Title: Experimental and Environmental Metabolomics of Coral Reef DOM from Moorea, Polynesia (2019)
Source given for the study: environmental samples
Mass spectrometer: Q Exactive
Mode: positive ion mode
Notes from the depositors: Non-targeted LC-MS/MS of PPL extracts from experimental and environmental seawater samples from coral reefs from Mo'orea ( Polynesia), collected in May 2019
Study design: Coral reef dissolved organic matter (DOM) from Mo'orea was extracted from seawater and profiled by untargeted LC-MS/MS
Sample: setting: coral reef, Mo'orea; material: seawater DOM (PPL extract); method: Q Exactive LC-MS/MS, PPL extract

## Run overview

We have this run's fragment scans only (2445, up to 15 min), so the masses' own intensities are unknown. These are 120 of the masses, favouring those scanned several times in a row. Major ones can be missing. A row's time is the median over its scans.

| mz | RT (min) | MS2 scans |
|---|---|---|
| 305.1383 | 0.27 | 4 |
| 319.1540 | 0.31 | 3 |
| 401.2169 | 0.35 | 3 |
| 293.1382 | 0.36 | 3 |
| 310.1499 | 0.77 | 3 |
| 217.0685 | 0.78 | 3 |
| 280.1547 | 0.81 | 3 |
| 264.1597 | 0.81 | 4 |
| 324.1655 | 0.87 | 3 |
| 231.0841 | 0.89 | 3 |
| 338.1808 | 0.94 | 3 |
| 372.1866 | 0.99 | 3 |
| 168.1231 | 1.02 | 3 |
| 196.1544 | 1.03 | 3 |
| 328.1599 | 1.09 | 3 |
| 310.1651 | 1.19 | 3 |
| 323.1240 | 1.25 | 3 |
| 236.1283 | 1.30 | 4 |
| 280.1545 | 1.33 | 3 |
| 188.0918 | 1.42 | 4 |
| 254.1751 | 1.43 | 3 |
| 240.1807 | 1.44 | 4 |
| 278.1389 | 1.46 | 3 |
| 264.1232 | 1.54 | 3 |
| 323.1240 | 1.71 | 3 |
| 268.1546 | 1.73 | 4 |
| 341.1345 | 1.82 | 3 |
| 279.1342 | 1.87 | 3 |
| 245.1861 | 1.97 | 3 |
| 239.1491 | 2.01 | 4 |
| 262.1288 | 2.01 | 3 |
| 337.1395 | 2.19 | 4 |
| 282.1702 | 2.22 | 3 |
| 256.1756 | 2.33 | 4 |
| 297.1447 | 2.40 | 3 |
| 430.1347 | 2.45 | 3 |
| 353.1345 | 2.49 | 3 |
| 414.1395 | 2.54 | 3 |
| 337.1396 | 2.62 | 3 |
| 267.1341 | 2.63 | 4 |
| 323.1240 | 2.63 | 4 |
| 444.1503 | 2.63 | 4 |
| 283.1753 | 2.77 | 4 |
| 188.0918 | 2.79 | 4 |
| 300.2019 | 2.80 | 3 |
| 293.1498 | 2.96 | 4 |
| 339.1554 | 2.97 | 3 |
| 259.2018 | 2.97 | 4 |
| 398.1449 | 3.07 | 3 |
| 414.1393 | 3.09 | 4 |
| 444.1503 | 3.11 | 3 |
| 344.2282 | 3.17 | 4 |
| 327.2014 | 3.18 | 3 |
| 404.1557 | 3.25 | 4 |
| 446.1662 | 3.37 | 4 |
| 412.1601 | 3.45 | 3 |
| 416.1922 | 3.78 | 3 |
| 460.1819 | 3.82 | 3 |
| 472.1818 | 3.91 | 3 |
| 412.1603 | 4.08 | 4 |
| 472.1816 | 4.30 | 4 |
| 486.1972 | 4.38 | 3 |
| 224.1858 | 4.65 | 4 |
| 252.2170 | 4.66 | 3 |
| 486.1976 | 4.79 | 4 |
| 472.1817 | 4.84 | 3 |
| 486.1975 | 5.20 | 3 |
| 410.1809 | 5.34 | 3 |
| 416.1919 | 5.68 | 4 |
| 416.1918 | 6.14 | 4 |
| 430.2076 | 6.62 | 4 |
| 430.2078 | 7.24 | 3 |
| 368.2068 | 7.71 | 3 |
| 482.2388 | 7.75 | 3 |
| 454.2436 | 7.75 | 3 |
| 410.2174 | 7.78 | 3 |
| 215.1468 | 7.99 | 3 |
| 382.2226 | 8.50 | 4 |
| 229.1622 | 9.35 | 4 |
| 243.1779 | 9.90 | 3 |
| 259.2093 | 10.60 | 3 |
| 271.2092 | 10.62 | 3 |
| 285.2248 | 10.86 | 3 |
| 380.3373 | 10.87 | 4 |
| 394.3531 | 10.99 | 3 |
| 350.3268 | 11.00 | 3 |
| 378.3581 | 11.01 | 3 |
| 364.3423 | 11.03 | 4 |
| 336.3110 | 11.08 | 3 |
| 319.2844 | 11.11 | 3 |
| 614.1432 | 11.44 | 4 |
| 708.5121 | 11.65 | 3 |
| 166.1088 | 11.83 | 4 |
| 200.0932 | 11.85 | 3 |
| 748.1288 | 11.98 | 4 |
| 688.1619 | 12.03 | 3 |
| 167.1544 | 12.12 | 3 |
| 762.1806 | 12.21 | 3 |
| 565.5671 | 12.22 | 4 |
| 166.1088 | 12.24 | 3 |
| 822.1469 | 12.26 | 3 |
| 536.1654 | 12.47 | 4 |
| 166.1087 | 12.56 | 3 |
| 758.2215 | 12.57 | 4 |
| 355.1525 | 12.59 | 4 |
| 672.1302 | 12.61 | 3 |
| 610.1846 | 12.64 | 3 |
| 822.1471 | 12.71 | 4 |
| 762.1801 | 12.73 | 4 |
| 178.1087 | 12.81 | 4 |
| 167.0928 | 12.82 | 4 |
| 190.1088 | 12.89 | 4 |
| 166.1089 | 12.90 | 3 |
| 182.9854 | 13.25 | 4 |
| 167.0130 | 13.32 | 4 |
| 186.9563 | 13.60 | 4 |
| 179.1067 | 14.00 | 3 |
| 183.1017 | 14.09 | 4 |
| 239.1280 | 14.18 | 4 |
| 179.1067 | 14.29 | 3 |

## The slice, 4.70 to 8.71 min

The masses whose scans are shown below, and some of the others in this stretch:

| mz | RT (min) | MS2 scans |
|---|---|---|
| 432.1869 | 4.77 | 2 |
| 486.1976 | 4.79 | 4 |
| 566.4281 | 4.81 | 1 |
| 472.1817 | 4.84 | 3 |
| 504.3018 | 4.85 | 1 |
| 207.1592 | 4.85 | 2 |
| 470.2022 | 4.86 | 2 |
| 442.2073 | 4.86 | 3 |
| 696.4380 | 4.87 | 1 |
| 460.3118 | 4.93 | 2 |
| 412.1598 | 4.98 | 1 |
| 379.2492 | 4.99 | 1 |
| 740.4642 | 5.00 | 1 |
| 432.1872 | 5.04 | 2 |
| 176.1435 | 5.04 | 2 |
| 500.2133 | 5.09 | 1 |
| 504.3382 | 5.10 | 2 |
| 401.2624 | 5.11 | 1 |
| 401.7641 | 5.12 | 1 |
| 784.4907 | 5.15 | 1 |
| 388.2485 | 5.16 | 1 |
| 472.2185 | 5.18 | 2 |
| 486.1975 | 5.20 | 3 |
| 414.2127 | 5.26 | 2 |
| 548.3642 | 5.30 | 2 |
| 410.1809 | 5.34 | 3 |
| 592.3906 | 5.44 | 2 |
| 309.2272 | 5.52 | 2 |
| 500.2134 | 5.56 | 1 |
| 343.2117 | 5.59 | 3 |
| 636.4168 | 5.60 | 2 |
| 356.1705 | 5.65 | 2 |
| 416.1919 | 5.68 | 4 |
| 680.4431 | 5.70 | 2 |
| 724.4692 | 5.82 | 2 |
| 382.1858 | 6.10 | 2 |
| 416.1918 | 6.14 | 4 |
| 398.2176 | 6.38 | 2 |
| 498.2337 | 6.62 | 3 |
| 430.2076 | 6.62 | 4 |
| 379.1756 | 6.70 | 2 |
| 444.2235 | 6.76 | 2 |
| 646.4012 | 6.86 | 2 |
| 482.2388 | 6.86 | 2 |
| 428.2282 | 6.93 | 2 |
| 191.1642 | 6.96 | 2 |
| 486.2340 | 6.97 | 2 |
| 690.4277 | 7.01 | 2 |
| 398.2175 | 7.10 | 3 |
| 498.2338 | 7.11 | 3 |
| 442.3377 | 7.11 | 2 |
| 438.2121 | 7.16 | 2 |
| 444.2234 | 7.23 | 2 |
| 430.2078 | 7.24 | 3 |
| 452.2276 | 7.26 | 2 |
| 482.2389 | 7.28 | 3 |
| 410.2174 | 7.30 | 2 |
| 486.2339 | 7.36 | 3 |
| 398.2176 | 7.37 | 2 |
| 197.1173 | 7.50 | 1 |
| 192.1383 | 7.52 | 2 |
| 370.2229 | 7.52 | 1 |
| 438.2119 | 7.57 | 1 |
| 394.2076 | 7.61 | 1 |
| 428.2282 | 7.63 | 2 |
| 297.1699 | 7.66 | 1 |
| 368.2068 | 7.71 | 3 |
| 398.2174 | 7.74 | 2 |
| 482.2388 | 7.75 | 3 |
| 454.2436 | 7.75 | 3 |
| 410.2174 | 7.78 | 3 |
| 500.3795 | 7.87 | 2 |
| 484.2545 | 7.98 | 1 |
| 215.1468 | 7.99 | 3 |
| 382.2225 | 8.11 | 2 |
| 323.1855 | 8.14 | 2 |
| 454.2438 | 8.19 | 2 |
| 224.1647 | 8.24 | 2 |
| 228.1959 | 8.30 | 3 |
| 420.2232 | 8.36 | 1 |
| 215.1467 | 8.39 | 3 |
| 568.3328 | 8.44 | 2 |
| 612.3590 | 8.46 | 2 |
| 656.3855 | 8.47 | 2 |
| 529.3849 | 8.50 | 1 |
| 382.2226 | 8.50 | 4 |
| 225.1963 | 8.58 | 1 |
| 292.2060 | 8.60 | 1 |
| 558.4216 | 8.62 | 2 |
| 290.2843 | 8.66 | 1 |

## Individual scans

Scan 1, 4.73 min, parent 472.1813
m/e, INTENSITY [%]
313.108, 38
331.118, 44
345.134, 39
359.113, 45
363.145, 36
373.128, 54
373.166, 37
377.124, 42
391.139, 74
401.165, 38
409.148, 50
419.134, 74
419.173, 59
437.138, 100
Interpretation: Ion C21H30NO11+, likely [M+NH4]+ of C21H26O11; structure open. Confidence 0.92.
Peaks: m/z 313.108 C18H17O5+; m/z 331.118 C18H19O6+; m/z 345.134 C19H21O6+; m/z 359.113 C19H19O7+; m/z 363.145 C19H23O7+; m/z 373.128 C20H21O7+; m/z 377.124 C19H21O8+; m/z 391.139 C20H23O8+; m/z 409.148 C20H25O9+ (CH5NO2 lost); m/z 419.134 C21H23O9+ (2 H2O + NH3 lost)

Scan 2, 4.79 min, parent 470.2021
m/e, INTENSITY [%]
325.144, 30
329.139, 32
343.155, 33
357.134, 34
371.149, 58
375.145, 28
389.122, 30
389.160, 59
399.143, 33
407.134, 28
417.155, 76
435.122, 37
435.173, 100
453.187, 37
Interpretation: Ion C22H32NO10+, likely [M+NH4]+ of C22H28O10; structure open. Confidence 0.95.
Peaks: m/z 325.144 C20H21O4+; m/z 329.139 C19H21O5+; m/z 343.155 C20H23O5+; m/z 357.134 C20H21O6+; m/z 371.149 C21H23O6+; m/z 375.145 C20H23O7+; m/z 389.160 C21H25O7+; m/z 407.134 C20H23O9+; m/z 417.155 C22H25O8+ (2 H2O + NH3 lost)

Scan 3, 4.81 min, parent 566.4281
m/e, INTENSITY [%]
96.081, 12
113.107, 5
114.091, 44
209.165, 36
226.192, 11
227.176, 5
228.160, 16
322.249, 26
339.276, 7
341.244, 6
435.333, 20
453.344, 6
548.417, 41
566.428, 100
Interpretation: [M+H]+ of C30H55N5O5; best candidate, uncertain: O=C1CCCCCNC(=O)CCCCCNC(=O)CCCCCNC(=O)CCCCCNC(=O)CCCCCN1. Confidence 0.58.
Peaks: m/z 96.081 C6H10N+; m/z 113.107 C6H13N2+; m/z 114.091 C6H12NO+; m/z 209.165 C12H21N2O+; m/z 226.192 C12H24N3O+; m/z 227.176 C12H23N2O2+; m/z 228.160 C12H22NO3+; m/z 322.249 C18H32N3O2+; m/z 339.276 C18H35N4O2+; m/z 341.244 C18H33N2O4+; m/z 435.333 C24H43N4O3+; m/z 453.344 C24H45N4O4+; m/z 548.417 C30H54N5O4+ (H2O lost); m/z 566.428 C30H56N5O5+ precursor
Ranked candidates for C30H55N5O5 [M+H]+: O=C1CCCCCNC(=O)CCCCCNC(=O)CCCCCNC(=O)CCCCCNC(=O)CCCCCN1, p=0.58; none of these, p=0.42

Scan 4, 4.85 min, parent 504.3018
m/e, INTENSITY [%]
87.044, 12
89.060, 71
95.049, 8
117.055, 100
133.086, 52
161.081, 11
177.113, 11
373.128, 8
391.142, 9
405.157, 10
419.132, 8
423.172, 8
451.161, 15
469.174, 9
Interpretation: [M+NH4]+ of C21H42O12; a weak lead is COC(=O)COCCOCCOCCOCCOCCOCCOCCOCCOCCO or something close to it. Confidence 0.51. Class: Carboxylic acids and derivatives.
Peaks: m/z 87.044 C4H7O2+; m/z 89.060 C4H9O2+; m/z 95.049 C6H7O+; m/z 117.055 C5H9O3+; m/z 133.086 C6H13O3+; m/z 161.081 C7H13O4+; m/z 177.113 C8H17O4+
Ranked candidates for C21H42O12 [M+NH4]+: COC(=O)COCCOCCOCCOCCOCCOCCOCCOCCOCCO, p=0.30; none of these, p=0.70

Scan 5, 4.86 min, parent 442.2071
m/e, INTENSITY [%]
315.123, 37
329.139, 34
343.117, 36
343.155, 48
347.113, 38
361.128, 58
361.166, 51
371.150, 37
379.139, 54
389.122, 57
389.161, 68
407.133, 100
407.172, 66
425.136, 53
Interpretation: Ion C21H32NO9+, likely [M+NH4]+ of C21H28O9; structure open. Confidence 0.92.
Peaks: m/z 315.123 C18H19O5+; m/z 329.139 C19H21O5+; m/z 343.117 C19H19O6+; m/z 343.155 C20H23O5+; m/z 347.113 C18H19O7+; m/z 361.128 C19H21O7+; m/z 361.166 C20H25O6+; m/z 371.150 C21H23O6+; m/z 379.139 C19H23O8+; m/z 389.161 C21H25O7+ (2 H2O + NH3 lost)

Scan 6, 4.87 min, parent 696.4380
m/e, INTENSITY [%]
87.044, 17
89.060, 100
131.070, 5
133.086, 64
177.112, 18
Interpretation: [M+NH4]+ of C30H62O16, probably HO-PEG15-OH, OCCOCCOCCOCCOCCOCCOCCOCCOCCOCCOCCOCCOCCOCCOCCO. Confidence 0.89. Class: Organooxygen compounds.
Peaks: m/z 87.044 C4H7O2+; m/z 89.060 C4H9O2+ (piece *CCOCCO); m/z 131.070 C6H11O3+; m/z 133.086 C6H13O3+ (piece *CCOCCOCCO); m/z 177.112 C8H17O4+ (piece *CCOCCOCCOCCO)
Ranked candidates for C30H62O16 [M+NH4]+: HO-PEG15-OH, OCCOCCOCCOCCOCCOCCOCCOCCOCCOCCOCCOCCOCCOCCOCCO, p=0.89; none of these, p=0.11

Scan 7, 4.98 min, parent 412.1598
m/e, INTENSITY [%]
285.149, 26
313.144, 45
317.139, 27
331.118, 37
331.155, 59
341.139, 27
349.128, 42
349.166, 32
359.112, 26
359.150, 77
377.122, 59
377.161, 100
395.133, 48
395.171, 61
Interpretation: Ion C19H26NO9+, likely [M+NH4]+ of C19H22O9; structure open. Confidence 0.89.
Peaks: m/z 285.149 C18H21O3+; m/z 317.139 C18H21O5+ (CH5NO4 lost); m/z 331.118 C18H19O6+; m/z 349.128 C18H21O7+ (CH5NO2 lost); m/z 359.112 C19H19O7+ (2 H2O + NH3 lost); m/z 377.122 C19H21O8+ (H2O + NH3 lost); m/z 395.133 C19H23O9+ (NH3 lost)

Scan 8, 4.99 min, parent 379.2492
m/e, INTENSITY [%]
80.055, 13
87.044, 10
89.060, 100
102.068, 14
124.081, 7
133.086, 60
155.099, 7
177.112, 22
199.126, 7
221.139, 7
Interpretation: Tentative composition C22H35O5+. Confidence 0.74.
Peaks: m/z 87.044 C4H7O2+

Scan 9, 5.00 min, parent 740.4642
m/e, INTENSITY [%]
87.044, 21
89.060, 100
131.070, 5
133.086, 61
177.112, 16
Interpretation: [M+NH4]+ of C32H66O17, probably HO-PEG16-OH, OCCOCCOCCOCCOCCOCCOCCOCCOCCOCCOCCOCCOCCOCCOCCOCCO. Confidence 0.84. Class: Organooxygen compounds.
Peaks: m/z 87.044 C4H7O2+; m/z 89.060 C4H9O2+ (piece *CCOCCO); m/z 131.070 C6H11O3+; m/z 133.086 C6H13O3+ (piece *CCOCCOCCO); m/z 177.112 C8H17O4+ (piece *CCOCCOCCOCCO)
Ranked candidates for C32H66O17 [M+NH4]+: HO-PEG16-OH, OCCOCCOCCOCCOCCOCCOCCOCCOCCOCCOCCOCCOCCOCCOCCOCCO, p=0.84; none of these, p=0.16

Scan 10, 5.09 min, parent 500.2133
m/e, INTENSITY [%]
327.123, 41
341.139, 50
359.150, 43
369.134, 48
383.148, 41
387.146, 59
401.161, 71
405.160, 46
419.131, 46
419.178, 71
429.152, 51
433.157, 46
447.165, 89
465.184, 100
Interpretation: Composition C23H34NO11+; not identified further.

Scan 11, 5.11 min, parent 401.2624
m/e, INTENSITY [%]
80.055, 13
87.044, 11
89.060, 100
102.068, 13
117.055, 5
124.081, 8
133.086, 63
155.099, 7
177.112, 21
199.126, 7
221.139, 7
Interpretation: Low-mass fragments fit 133.086 C6H13O3+, 89.060 C4H9O2+, 87.044 C4H7O2+. No confident formula. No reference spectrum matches.

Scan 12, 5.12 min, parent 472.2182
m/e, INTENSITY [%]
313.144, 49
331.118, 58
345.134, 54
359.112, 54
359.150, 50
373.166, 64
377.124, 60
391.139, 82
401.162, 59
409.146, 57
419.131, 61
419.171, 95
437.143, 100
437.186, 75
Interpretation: Ion C22H34NO10+, likely [M+NH4]+ of C22H30O10; structure open.

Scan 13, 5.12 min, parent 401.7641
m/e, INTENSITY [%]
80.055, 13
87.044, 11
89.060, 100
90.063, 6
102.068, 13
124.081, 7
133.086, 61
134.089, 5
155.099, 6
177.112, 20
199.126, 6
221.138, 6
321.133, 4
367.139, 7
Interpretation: Low-mass fragments fit 133.086 C6H13O3+, 89.060 C4H9O2+, 87.044 C4H7O2+. No confident formula. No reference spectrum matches.

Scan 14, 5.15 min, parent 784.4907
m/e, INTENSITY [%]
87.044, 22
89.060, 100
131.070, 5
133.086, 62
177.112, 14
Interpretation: [M+NH4]+ of C34H70O18, probably HO-PEG17-OH, OCCOCCOCCOCCOCCOCCOCCOCCOCCOCCOCCOCCOCCOCCOCCOCCOCCO. Confidence 0.87.
Peaks: m/z 87.044 C4H7O2+; m/z 89.060 C4H9O2+ (piece *CCOCCO); m/z 131.070 C6H11O3+; m/z 133.086 C6H13O3+ (piece *CCOCCOCCO); m/z 177.112 C8H17O4+ (piece *CCOCCOCCOCCO)
Ranked candidates for C34H70O18 [M+NH4]+: HO-PEG17-OH, OCCOCCOCCOCCOCCOCCOCCOCCOCCOCCOCCOCCOCCOCCOCCOCCOCCO, p=0.87; none of these, p=0.13

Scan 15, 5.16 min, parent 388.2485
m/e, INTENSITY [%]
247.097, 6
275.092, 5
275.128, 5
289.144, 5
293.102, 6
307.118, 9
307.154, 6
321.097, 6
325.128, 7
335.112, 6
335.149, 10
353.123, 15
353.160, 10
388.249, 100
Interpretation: No confident formula. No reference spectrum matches.

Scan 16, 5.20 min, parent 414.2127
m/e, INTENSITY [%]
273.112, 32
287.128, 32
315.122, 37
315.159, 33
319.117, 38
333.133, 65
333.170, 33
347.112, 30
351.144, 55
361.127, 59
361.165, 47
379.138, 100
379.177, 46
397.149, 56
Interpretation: Ion C20H32NO8+, likely [M+NH4]+ of C20H28O8; structure open. Confidence 0.97.
Peaks: m/z 287.128 C17H19O4+; m/z 315.122 C18H19O5+; m/z 315.159 C19H23O4+; m/z 319.117 C17H19O6+; m/z 333.133 C18H21O6+; m/z 333.170 C19H25O5+; m/z 351.144 C18H23O7+; m/z 361.165 C20H25O6+ (2 H2O + NH3 lost); m/z 379.177 C20H27O7+ (H2O + NH3 lost)

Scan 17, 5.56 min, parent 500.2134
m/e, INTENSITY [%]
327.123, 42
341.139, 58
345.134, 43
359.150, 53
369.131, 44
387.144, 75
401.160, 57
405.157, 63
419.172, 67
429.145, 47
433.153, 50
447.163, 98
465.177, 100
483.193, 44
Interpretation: Ion C23H34NO11+, likely [M+NH4]+ of C23H30O11; structure open. Confidence 0.96.
Peaks: m/z 341.139 C20H21O5+; m/z 359.150 C20H23O6+; m/z 387.144 C21H23O7+; m/z 401.160 C22H25O7+; m/z 419.172 C22H27O8+; m/z 465.177 C23H29O10+ (H2O + NH3 lost)

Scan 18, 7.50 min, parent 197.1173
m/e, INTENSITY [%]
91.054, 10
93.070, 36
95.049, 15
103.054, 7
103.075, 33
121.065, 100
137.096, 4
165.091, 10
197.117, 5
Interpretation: Composition C11H17O3+; not identified further. Confidence 1.00.
Peaks: m/z 91.054 C7H7+; m/z 93.070 C7H9+; m/z 95.049 C6H7O+; m/z 103.054 C8H7+; m/z 103.075 C5H11O2+ (C6H6O lost); m/z 121.065 C8H9O+ (C3H8O2 lost); m/z 137.096 C9H13O+ (C2H4O2 lost); m/z 165.091 C10H13O2+ (CH4O lost); m/z 197.117 C11H17O3+ precursor

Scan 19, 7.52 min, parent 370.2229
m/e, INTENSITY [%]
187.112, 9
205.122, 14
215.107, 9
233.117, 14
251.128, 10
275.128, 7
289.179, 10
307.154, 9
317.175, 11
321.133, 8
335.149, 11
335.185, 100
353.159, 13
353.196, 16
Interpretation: Ion C19H32NO6+, likely [M+NH4]+ of C19H28O6; structure open. Confidence 0.98.
Peaks: m/z 187.112 C13H15O+; m/z 205.122 C13H17O2+; m/z 251.128 C14H19O4+; m/z 275.128 C16H19O4+; m/z 289.179 C18H25O3+; m/z 307.154 C17H23O5+; m/z 317.175 C19H25O4+ (2 H2O + NH3 lost); m/z 335.185 C19H27O5+ (H2O + NH3 lost); m/z 353.196 C19H29O6+ (NH3 lost)

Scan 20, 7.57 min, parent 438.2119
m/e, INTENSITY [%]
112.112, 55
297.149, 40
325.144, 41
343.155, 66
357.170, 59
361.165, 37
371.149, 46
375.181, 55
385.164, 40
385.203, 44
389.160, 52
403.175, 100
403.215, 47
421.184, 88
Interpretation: Composition C22H32NO8+; not identified further. Confidence 1.00.
Peaks: m/z 297.149 C19H21O3+; m/z 325.144 C20H21O4+; m/z 343.155 C20H23O5+; m/z 357.170 C21H25O5+; m/z 361.165 C20H25O6+ (C2H7NO2 lost); m/z 371.149 C21H23O6+; m/z 375.181 C21H27O6+ (CH5NO2 lost); m/z 385.164 C22H25O6+ (2 H2O + NH3 lost); m/z 389.160 C21H25O7+; m/z 403.175 C22H27O7+ (H2O + NH3 lost)

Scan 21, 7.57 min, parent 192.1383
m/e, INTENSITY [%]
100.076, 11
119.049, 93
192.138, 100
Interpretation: [M+H]+ of C12H17NO: DEET, CCN(CC)C(=O)c1cccc(C)c1. Confidence 0.94. Class: Benzene and substituted derivatives.
Peaks: m/z 100.076 C5H10NO+ (piece *C(=O)N(CC)CC); m/z 119.049 C8H7O+ (piece *C(=O)c1cccc(C)c1); m/z 192.138 C12H18NO+ precursor
Ranked candidates for C12H17NO [M+H]+: DEET, CCN(CC)C(=O)c1cccc(C)c1, p=0.94; none of these, p=0.06

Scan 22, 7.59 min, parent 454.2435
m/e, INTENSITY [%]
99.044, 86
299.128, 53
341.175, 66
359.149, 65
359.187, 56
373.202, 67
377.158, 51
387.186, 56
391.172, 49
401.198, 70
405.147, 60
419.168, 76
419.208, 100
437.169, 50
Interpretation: Ion C23H36NO8+, likely [M+NH4]+ of C23H32O8; structure open. Confidence 0.95.
Peaks: m/z 99.044 C5H7O2+; m/z 341.175 C21H25O4+; m/z 359.149 C20H23O6+; m/z 359.187 C21H27O5+; m/z 373.202 C22H29O5+; m/z 419.208 C23H31O7+ (H2O + NH3 lost)

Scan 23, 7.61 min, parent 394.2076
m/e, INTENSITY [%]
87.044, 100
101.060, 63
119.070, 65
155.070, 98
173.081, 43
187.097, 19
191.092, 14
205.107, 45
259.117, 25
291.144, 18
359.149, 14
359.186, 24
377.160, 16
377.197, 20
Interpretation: Ion C17H32NO9+, likely [M+NH4]+ of C17H28O9; structure open. Confidence 0.99. Class: Carboxylic acids and derivatives.
Peaks: m/z 87.044 C4H7O2+; m/z 101.060 C5H9O2+; m/z 119.070 C5H11O3+; m/z 155.070 C8H11O3+; m/z 173.081 C8H13O4+; m/z 187.097 C9H15O4+; m/z 191.092 C8H15O5+; m/z 205.107 C9H17O5+; m/z 259.117 C12H19O6+; m/z 291.144 C13H23O7+

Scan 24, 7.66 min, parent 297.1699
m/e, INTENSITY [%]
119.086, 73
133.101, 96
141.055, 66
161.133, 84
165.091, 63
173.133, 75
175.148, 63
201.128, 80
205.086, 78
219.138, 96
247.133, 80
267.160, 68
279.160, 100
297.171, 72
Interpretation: Composition C16H25O5+; not identified further. Confidence 1.00.
Peaks: m/z 119.086 C9H11+; m/z 133.101 C10H13+; m/z 141.055 C7H9O3+; m/z 161.133 C12H17+; m/z 165.091 C10H13O2+; m/z 173.133 C13H17+; m/z 175.148 C13H19+; m/z 201.128 C14H17O+; m/z 219.138 C14H19O2+ (C2H6O3 lost); m/z 247.133 C15H19O3+; m/z 267.160 C15H23O4+ (CH2O lost); m/z 279.160 C16H23O4+ (H2O lost); m/z 297.171 C16H25O5+ precursor

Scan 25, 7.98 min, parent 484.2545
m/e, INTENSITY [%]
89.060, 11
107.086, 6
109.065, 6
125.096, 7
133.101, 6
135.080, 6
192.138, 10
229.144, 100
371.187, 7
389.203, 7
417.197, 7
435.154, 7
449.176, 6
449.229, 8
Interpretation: Ion C24H38NO9+, likely [M+NH4]+ of C24H34O9; structure open. Confidence 0.97.
Peaks: m/z 89.060 C4H9O2+; m/z 107.086 C8H11+; m/z 109.065 C7H9O+; m/z 125.096 C8H13O+; m/z 133.101 C10H13+; m/z 135.080 C9H11O+; m/z 192.138 C12H18NO+; m/z 229.144 C12H21O4+; m/z 371.187 C22H27O5+

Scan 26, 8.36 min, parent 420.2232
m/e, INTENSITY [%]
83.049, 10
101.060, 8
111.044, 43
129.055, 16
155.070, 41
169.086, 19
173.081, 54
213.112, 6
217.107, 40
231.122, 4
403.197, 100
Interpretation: Ion C19H34NO9+, likely [M+NH4]+ of C19H30O9; structure open. Confidence 0.96.
Peaks: m/z 83.049 C5H7O+; m/z 101.060 C5H9O2+; m/z 111.044 C6H7O2+; m/z 129.055 C6H9O3+; m/z 155.070 C8H11O3+; m/z 169.086 C9H13O3+; m/z 173.081 C8H13O4+; m/z 213.112 C11H17O4+; m/z 217.107 C10H17O5+; m/z 231.122 C11H19O5+; m/z 403.197 C19H31O9+ (NH3 lost)

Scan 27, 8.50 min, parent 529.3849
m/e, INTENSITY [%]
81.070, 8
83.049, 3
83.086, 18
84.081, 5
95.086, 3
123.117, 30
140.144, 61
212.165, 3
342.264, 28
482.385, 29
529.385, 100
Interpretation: Ion C28H53N2O7+, likely [M+H]+ of C28H52N2O7; structure open. Confidence 0.87.
Peaks: m/z 81.070 C6H9+; m/z 83.049 C5H7O+; m/z 83.086 C6H11+; m/z 84.081 C5H10N+; m/z 95.086 C7H11+; m/z 123.117 C9H15+; m/z 140.144 C9H18N+; m/z 212.165 C12H22NO2+; m/z 342.264 C19H36NO4+; m/z 529.385 C28H53N2O7+ precursor

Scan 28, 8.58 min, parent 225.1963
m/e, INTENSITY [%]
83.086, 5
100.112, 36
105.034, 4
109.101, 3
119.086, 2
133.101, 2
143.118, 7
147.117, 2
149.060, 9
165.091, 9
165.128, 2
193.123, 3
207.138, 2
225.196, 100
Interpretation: [M+H]+ of C13H24N2O; best candidate, uncertain: Dicyclohexylurea, O=C(NC1CCCCC1)NC1CCCCC1. Confidence 0.70.
Peaks: m/z 83.086 C6H11+; m/z 100.112 C6H14N+; m/z 105.034 C7H5O+; m/z 109.101 C8H13+; m/z 119.086 C9H11+; m/z 133.101 C10H13+; m/z 143.118 C7H15N2O+ (C6H10 lost); m/z 147.117 C11H15+; m/z 165.128 C11H17O+ (C2H8N2 lost); m/z 225.196 C13H25N2O+ precursor
Ranked candidates for C13H24N2O [M+H]+: Dicyclohexylurea, O=C(NC1CCCCC1)NC1CCCCC1, p=0.70; none of these, p=0.30

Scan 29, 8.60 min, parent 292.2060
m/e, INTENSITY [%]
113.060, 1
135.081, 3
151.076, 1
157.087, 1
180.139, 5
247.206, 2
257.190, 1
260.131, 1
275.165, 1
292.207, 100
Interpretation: No confident formula. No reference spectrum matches.

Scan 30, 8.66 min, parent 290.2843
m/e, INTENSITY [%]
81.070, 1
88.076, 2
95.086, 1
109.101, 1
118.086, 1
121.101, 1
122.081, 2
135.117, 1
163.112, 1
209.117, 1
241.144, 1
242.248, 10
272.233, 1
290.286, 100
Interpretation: Tentative composition C20H36N+. The call may need more than this one scan.

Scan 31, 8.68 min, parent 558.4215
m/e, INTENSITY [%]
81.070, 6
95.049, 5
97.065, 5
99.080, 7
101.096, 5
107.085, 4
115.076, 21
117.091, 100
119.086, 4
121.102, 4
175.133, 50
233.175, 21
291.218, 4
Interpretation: [M+NH4]+ of C27H56O10; best candidate, uncertain: PPG (9), CC(O)COC(C)COC(C)COC(C)COC(C)COC(C)COC(C)COC(C)COC(C)CO. Confidence 0.64. Class: Organooxygen compounds.
Peaks: m/z 81.070 C6H9+; m/z 95.049 C6H7O+; m/z 97.065 C6H9O+; m/z 99.080 C6H11O+; m/z 101.096 C6H13O+; m/z 107.085 C8H11+; m/z 115.076 C6H11O2+; m/z 117.091 C6H13O2+; m/z 119.086 C9H11+; m/z 121.102 C9H13+; m/z 175.133 C9H19O3+; m/z 233.175 C12H25O4+; m/z 291.218 C15H31O5+
Ranked candidates for C27H56O10 [M+NH4]+: PPG (9), CC(O)COC(C)COC(C)COC(C)COC(C)COC(C)COC(C)COC(C)COC(C)CO, p=0.64; none of these, p=0.36

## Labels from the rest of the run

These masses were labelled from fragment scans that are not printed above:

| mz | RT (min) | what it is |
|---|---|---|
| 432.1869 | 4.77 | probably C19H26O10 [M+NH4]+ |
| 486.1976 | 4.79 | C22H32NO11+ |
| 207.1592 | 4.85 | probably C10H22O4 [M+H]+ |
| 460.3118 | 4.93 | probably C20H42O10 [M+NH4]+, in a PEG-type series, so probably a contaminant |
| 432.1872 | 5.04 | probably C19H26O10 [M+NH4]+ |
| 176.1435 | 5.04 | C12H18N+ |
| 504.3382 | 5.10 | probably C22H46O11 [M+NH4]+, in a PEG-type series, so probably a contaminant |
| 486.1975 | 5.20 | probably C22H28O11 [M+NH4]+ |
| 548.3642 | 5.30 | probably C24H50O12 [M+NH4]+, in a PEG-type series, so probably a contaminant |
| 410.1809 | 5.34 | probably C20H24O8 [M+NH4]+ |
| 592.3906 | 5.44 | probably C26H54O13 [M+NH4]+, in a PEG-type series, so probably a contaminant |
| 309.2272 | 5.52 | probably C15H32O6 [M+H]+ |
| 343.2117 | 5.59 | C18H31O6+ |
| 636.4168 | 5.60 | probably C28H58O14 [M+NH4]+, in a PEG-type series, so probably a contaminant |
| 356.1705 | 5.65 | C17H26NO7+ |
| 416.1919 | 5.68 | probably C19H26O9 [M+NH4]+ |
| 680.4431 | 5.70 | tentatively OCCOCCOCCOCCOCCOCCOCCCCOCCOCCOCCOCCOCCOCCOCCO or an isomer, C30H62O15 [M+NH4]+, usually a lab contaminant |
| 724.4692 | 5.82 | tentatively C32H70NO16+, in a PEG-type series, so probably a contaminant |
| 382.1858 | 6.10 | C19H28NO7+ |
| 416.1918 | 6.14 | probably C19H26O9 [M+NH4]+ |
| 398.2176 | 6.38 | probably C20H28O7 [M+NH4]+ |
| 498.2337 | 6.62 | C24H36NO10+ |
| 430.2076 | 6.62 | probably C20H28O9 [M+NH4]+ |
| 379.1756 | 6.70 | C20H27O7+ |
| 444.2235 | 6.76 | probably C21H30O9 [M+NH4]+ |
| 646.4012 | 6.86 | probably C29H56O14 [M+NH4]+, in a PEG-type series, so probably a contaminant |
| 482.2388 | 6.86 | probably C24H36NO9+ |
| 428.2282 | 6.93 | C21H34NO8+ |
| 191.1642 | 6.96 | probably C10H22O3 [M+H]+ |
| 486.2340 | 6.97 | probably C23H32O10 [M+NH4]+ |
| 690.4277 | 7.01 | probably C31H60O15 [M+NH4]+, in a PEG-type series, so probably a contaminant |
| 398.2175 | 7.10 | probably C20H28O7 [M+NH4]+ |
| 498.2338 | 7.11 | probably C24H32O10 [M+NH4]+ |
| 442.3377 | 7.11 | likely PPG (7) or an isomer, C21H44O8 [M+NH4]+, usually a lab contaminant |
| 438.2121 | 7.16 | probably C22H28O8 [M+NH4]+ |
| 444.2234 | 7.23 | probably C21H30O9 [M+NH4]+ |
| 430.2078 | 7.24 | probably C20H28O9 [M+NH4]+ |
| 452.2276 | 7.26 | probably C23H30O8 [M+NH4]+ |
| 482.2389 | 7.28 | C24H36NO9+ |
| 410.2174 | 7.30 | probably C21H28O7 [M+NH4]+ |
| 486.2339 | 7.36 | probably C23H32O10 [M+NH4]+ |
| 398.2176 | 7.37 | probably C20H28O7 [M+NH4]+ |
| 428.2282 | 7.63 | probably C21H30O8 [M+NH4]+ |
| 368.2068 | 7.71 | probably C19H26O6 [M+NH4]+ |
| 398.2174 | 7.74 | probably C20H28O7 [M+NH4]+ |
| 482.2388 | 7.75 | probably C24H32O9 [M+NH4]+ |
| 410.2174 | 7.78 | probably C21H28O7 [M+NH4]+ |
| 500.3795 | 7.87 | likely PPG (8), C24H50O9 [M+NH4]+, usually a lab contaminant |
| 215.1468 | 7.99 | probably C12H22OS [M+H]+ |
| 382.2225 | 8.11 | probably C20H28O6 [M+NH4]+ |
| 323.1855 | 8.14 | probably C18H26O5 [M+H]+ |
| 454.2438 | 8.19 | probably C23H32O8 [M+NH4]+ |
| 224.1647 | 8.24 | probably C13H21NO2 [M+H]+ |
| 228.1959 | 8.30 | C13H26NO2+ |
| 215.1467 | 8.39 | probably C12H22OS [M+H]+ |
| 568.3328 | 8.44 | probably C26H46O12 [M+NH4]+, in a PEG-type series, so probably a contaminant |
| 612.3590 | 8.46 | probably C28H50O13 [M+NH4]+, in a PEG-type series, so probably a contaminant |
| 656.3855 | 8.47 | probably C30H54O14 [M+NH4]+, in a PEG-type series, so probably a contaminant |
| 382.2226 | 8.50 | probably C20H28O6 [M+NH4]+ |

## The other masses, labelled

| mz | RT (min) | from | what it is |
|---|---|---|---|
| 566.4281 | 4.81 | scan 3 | tentatively O=C1CCCCCNC(=O)CCCCCNC(=O)CCCCCNC(=O)CCCCCNC(=O)CCCCCN1, C30H55N5O5 [M+H]+, usually a lab contaminant |
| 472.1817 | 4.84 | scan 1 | probably C21H26O11 [M+NH4]+ |
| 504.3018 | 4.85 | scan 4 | tentatively COC(=O)COCCOCCOCCOCCOCCOCCOCCOCCOCCO or an isomer, C21H42O12 [M+NH4]+, usually a lab contaminant |
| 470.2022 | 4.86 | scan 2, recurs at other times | probably C22H28O10 [M+NH4]+ (perhaps background, or a peak's tail) |
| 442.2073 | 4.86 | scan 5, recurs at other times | probably C21H28O9 [M+NH4]+ (perhaps background, or a peak's tail) |
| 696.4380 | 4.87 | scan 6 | likely HO-PEG15-OH, C30H62O16 [M+NH4]+, usually a lab contaminant |
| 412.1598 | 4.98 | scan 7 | probably C19H22O9 [M+NH4]+ |
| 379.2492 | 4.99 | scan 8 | tentatively C22H35O5+ |
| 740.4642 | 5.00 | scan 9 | likely HO-PEG16-OH, C32H66O17 [M+NH4]+, usually a lab contaminant |
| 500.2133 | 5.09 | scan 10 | probably C23H34NO11+ |
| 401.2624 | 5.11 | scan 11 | unknown |
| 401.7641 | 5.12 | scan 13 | unknown |
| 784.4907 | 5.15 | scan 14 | likely HO-PEG17-OH, C34H70O18 [M+NH4]+, usually a lab contaminant |
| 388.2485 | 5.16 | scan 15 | unknown |
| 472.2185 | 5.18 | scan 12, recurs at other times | probably C22H30O10 [M+NH4]+ (perhaps background, or a peak's tail) |
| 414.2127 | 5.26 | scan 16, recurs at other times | probably C20H28O8 [M+NH4]+ (perhaps background, or a peak's tail) |
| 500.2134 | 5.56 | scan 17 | probably C23H30O11 [M+NH4]+ |
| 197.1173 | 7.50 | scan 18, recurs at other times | C11H17O3+ (perhaps background, or a peak's tail) |
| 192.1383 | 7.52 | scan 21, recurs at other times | DEET, C12H17NO [M+H]+ (perhaps background, or a peak's tail) |
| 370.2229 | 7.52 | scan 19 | probably C19H28O6 [M+NH4]+ |
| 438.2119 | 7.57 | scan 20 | C22H32NO8+ |
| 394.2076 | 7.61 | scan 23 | probably C17H28O9 [M+NH4]+ |
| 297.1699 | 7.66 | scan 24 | C16H25O5+ |
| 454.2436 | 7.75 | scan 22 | probably C23H32O8 [M+NH4]+ |
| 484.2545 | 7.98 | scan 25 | probably C24H34O9 [M+NH4]+ |
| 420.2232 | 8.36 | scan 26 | probably C19H30O9 [M+NH4]+ |
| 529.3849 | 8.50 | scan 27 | probably C28H52N2O7 [M+H]+ |
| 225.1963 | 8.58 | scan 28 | tentatively Dicyclohexylurea, C13H24N2O [M+H]+, usually a lab contaminant |
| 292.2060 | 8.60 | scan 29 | unknown |
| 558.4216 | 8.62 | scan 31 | tentatively PPG (9), C27H56O10 [M+NH4]+, usually a lab contaminant |
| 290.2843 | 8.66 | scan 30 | tentatively C20H36N+ |